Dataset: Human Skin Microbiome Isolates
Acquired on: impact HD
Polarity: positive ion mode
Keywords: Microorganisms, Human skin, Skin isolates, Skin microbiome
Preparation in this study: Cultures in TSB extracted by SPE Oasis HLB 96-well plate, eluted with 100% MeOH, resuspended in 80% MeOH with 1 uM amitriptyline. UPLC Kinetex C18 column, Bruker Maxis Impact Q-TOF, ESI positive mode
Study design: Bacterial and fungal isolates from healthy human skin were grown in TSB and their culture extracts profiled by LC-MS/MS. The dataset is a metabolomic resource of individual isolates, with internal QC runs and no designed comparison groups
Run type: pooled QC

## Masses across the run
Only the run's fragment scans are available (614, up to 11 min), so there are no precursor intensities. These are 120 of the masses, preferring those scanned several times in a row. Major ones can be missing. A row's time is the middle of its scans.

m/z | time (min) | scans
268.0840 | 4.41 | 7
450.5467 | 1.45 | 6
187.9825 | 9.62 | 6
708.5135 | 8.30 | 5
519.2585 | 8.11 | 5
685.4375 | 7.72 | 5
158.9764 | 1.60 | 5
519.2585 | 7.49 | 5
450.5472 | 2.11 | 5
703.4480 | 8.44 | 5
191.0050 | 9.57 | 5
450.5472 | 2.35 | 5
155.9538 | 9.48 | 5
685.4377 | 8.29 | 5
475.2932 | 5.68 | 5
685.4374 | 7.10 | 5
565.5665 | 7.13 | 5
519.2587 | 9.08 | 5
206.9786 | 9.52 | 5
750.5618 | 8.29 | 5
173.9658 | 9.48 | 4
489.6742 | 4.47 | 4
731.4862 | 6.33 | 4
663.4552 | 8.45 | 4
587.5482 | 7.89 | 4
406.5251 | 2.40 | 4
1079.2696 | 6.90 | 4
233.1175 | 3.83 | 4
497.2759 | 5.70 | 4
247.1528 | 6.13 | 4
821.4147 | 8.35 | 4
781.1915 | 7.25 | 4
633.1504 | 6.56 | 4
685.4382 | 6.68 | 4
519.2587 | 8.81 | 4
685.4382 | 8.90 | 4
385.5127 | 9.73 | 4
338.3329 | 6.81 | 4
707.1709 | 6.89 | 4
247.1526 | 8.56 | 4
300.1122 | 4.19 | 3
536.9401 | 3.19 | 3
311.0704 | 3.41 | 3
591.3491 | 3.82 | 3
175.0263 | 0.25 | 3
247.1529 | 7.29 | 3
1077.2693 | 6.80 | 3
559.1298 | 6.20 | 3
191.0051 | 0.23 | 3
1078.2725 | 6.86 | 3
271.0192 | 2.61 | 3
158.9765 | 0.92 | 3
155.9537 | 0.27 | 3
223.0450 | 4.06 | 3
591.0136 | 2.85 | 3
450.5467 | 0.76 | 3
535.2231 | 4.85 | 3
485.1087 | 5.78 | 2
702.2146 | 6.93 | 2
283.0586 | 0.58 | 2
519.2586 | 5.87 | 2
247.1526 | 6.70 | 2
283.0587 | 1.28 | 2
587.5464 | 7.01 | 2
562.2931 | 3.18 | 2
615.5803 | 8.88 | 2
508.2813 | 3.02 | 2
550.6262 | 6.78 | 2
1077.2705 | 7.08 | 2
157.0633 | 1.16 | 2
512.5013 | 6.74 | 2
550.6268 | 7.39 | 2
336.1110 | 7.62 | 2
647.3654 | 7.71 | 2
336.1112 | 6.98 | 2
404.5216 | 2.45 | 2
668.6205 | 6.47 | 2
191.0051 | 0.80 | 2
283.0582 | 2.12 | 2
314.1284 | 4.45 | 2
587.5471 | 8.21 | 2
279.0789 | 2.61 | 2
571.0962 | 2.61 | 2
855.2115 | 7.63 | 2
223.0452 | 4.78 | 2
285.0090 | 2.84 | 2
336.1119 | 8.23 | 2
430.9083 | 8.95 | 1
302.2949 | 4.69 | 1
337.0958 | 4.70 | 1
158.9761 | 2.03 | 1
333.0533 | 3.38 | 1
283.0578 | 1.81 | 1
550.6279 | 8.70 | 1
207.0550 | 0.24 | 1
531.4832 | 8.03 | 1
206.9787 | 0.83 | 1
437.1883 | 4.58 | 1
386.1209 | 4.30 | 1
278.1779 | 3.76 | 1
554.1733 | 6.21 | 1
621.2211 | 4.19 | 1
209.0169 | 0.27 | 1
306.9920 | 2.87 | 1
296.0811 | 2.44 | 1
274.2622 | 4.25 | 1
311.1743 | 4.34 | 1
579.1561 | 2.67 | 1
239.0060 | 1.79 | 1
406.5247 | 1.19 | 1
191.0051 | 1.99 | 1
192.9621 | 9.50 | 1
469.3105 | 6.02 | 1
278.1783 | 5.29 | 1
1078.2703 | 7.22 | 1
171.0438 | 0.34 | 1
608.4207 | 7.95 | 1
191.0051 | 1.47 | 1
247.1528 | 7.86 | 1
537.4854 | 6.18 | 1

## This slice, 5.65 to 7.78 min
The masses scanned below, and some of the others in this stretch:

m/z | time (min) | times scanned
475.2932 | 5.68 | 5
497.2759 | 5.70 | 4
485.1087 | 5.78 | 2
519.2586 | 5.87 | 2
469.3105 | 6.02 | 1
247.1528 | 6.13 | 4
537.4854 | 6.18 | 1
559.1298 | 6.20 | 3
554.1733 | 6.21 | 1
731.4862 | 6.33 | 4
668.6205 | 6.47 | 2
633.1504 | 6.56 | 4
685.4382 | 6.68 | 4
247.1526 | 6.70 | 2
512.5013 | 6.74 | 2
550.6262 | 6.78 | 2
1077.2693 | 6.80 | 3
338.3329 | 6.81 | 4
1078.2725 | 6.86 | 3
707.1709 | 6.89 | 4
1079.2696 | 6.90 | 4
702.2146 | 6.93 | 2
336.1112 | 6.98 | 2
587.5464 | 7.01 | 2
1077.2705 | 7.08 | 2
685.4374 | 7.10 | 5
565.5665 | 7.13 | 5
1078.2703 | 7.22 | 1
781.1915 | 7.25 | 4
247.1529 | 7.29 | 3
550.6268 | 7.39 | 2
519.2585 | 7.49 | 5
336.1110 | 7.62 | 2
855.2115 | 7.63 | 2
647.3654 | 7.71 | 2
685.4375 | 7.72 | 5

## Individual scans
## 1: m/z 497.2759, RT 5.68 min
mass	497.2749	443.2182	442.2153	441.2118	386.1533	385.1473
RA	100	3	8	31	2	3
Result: Tentative composition C26H34N8NaO+. A better scan would help confirm this. (p = 0.78).
Assigned peaks: 497.2749 C26H34N8NaO+ (precursor); 441.2118 C22H26N8NaO+

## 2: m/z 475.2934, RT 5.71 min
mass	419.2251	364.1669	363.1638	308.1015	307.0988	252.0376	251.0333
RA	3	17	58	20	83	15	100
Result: Tentative composition C26H35N8O+. Another ion of the same compound would help confirm this. Some main peaks are unassigned, so the spectrum may be mixed.

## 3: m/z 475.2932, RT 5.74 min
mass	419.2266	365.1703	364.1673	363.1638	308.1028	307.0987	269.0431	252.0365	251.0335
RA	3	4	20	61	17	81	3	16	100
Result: Tentative composition C26H35N8O+. Another ion of the same compound would help confirm this. Some main peaks are unassigned, so the spectrum may be mixed.

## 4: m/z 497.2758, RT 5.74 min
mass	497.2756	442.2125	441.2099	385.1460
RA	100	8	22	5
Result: Tentative composition C26H34N8NaO+. A better scan would help confirm this.

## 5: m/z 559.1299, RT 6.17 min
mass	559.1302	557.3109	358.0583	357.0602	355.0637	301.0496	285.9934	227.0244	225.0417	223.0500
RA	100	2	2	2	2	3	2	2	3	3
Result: Tentative composition C26H25ClN6NaO3S+. A better scan would help confirm this. (p = 0.69).
Candidates for C26H25ClN6O3S [M+Na]+, with the chance of each: N#CCCN(C1CCCC1)S(=O)(=O)c1ccc(Nc2ncc3c(n2)-c2ccc(Cl)cc2NC(=O)C3)cc1: 8%; [C-]#[N+]CCN(C1CCCC1)S(=O)(=O)c1ccc(Nc2ncc3c(n2)-c2ccc(Cl)cc2NC(=O)C3)cc1: 3%; something else: 89%

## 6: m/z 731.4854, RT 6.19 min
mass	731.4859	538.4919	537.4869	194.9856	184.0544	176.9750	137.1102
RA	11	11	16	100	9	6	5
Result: Tentative composition C37H73NaO10P+. Another ion of the same compound would help confirm this.

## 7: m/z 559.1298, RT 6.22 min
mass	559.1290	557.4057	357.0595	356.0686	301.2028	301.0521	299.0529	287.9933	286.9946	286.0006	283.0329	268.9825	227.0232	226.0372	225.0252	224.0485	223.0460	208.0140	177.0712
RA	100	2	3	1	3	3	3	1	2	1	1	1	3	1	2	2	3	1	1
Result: Tentative composition C26H25ClN6NaO3S+. A better scan would help confirm this. (p = 0.69).
Assigned peaks: 559.1290 C26H25ClN6NaO3S+ (precursor); 286.9946 C10H5ClN4NaO3+; 223.0460 C6H9ClN6Na+
Candidates for C26H25ClN6O3S [M+Na]+, with the chance of each: N#CCCN(C1CCCC1)S(=O)(=O)c1ccc(Nc2ncc3c(n2)-c2ccc(Cl)cc2NC(=O)C3)cc1: 8%; [C-]#[N+]CCN(C1CCCC1)S(=O)(=O)c1ccc(Nc2ncc3c(n2)-c2ccc(Cl)cc2NC(=O)C3)cc1: 3%; something else: 89%

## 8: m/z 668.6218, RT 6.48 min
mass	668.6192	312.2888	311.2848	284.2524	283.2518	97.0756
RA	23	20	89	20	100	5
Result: Tentative composition C41H82NO5+. A better scan would help confirm this.

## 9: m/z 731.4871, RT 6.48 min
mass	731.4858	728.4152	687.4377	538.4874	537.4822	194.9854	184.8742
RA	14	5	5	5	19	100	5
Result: Tentative composition C37H73NaO10P+. Another ion of the same compound would help confirm this.

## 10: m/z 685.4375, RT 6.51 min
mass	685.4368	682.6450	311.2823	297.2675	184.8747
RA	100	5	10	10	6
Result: Tentative composition C42H63NaO4P+. A better scan would help confirm this.

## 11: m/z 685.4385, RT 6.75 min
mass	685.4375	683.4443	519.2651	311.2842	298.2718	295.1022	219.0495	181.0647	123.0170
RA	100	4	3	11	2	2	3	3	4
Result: Tentative composition C42H63NaO4P+. Another ion of the same compound would help confirm this.

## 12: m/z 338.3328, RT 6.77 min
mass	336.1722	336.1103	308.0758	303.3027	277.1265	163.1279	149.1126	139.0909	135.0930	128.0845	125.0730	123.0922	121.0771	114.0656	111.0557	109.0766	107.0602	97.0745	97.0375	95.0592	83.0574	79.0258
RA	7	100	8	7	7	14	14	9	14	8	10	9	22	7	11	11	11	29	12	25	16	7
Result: No confident formula. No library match.

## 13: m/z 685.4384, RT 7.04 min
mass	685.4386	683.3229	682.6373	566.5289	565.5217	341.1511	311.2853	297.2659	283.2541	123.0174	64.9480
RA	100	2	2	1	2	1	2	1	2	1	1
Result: Tentative composition C37H67O7P2+. A better scan would help confirm this.

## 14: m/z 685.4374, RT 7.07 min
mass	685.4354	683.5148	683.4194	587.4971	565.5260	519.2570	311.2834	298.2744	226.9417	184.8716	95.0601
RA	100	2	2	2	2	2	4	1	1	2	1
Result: Tentative composition C37H67O7P2+. A better scan would help confirm this.

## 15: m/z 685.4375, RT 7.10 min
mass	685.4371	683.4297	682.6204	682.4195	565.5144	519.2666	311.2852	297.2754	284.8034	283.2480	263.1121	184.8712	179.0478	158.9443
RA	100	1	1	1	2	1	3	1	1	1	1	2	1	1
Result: Tentative composition C37H67O7P2+. A better scan would help confirm this.

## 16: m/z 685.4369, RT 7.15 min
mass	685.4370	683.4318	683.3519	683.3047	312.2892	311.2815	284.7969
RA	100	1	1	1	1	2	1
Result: Tentative composition C37H67O7P2+. A better scan would help confirm this.

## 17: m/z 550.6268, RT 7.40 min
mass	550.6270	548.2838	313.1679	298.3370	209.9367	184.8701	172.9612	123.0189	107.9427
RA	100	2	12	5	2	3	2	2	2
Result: Reads as inorganic or metal-containing ion. A better scan would help confirm this. (p = 0.78)

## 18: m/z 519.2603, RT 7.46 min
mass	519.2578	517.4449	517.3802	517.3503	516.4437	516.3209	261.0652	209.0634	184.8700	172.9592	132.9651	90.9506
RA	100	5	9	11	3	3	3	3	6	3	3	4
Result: Tentative composition C27H34F3N4O3+. A better scan would help confirm this.

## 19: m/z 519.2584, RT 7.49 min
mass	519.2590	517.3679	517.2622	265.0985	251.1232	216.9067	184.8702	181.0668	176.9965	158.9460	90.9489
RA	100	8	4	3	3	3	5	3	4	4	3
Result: Tentative composition C27H34F3N4O3+. A better scan would help confirm this.

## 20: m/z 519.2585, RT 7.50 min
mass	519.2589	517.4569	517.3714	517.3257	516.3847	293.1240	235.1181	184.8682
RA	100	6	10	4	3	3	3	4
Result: Tentative composition C27H34F3N4O3+. A better scan would help confirm this.

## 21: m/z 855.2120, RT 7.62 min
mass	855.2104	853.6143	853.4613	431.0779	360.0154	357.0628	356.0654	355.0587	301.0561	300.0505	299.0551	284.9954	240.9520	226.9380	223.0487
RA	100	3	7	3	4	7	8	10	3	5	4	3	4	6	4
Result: Tentative composition C42H40NaO18+. A better scan would help confirm this. (p = 0.76).
Assigned peaks: 855.2104 C42H40NaO18+ (precursor); 357.0628 C9H18NaO13+; 356.0654 C20H13NaO5+•; 355.0587 C20H12NaO5+; 301.0561 C12H13O9+; 299.0551 C16H11O6+

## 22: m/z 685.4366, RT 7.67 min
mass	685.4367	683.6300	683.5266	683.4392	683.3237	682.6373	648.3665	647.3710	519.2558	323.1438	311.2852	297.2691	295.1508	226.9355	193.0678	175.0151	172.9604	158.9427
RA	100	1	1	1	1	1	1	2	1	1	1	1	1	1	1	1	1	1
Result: Composition C42H63NaO4P+; not identified further. Another ion of the same compound would help confirm this.

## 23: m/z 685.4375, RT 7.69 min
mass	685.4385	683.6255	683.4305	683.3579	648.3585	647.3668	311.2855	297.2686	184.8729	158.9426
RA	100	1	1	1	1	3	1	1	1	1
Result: Composition C42H63NaO4P+; not identified further. Another ion of the same compound would help confirm this.

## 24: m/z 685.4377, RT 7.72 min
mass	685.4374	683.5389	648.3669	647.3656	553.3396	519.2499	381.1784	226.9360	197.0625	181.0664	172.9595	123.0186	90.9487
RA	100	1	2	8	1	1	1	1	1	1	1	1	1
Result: Tentative composition C42H63NaO4P+. Another ion of the same compound would help confirm this.

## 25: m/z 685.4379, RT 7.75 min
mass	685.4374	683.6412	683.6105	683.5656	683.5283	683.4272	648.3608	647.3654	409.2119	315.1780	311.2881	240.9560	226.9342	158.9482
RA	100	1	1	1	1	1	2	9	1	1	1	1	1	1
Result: Tentative composition C42H63NaO4P+. Another ion of the same compound would help confirm this.

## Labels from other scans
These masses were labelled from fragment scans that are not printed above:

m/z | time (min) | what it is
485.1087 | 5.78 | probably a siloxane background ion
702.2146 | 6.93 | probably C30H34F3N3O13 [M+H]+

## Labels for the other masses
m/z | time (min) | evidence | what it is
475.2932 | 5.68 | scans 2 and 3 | tentatively C26H35N8O+ (the spectrum may be mixed)
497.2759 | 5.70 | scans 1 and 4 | tentatively C26H34N8NaO+
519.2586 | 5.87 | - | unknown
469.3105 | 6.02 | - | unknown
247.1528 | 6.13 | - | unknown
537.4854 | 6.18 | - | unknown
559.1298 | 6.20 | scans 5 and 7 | tentatively C26H25ClN6NaO3S+
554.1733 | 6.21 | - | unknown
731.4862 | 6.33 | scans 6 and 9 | tentatively C37H73NaO10P+
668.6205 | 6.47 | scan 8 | tentatively C41H82NO5+
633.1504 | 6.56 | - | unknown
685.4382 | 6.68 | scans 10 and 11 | tentatively C42H63NaO4P+
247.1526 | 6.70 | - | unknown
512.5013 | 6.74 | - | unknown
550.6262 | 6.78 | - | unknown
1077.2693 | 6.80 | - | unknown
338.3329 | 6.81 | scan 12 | unknown
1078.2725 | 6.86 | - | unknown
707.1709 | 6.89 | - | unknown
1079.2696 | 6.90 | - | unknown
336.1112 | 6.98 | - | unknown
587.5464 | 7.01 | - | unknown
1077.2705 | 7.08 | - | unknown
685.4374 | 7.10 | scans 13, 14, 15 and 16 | tentatively C37H67O7P2+
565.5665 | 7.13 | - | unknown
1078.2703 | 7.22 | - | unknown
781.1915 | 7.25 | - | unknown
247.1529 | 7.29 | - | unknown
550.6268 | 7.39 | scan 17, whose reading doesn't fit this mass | unknown
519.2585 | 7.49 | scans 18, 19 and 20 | tentatively C27H34F3N4O3+
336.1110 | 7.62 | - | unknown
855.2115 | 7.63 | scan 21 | tentatively C42H40NaO18+
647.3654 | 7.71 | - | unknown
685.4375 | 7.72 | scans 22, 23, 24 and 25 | probably C42H63NaO4P+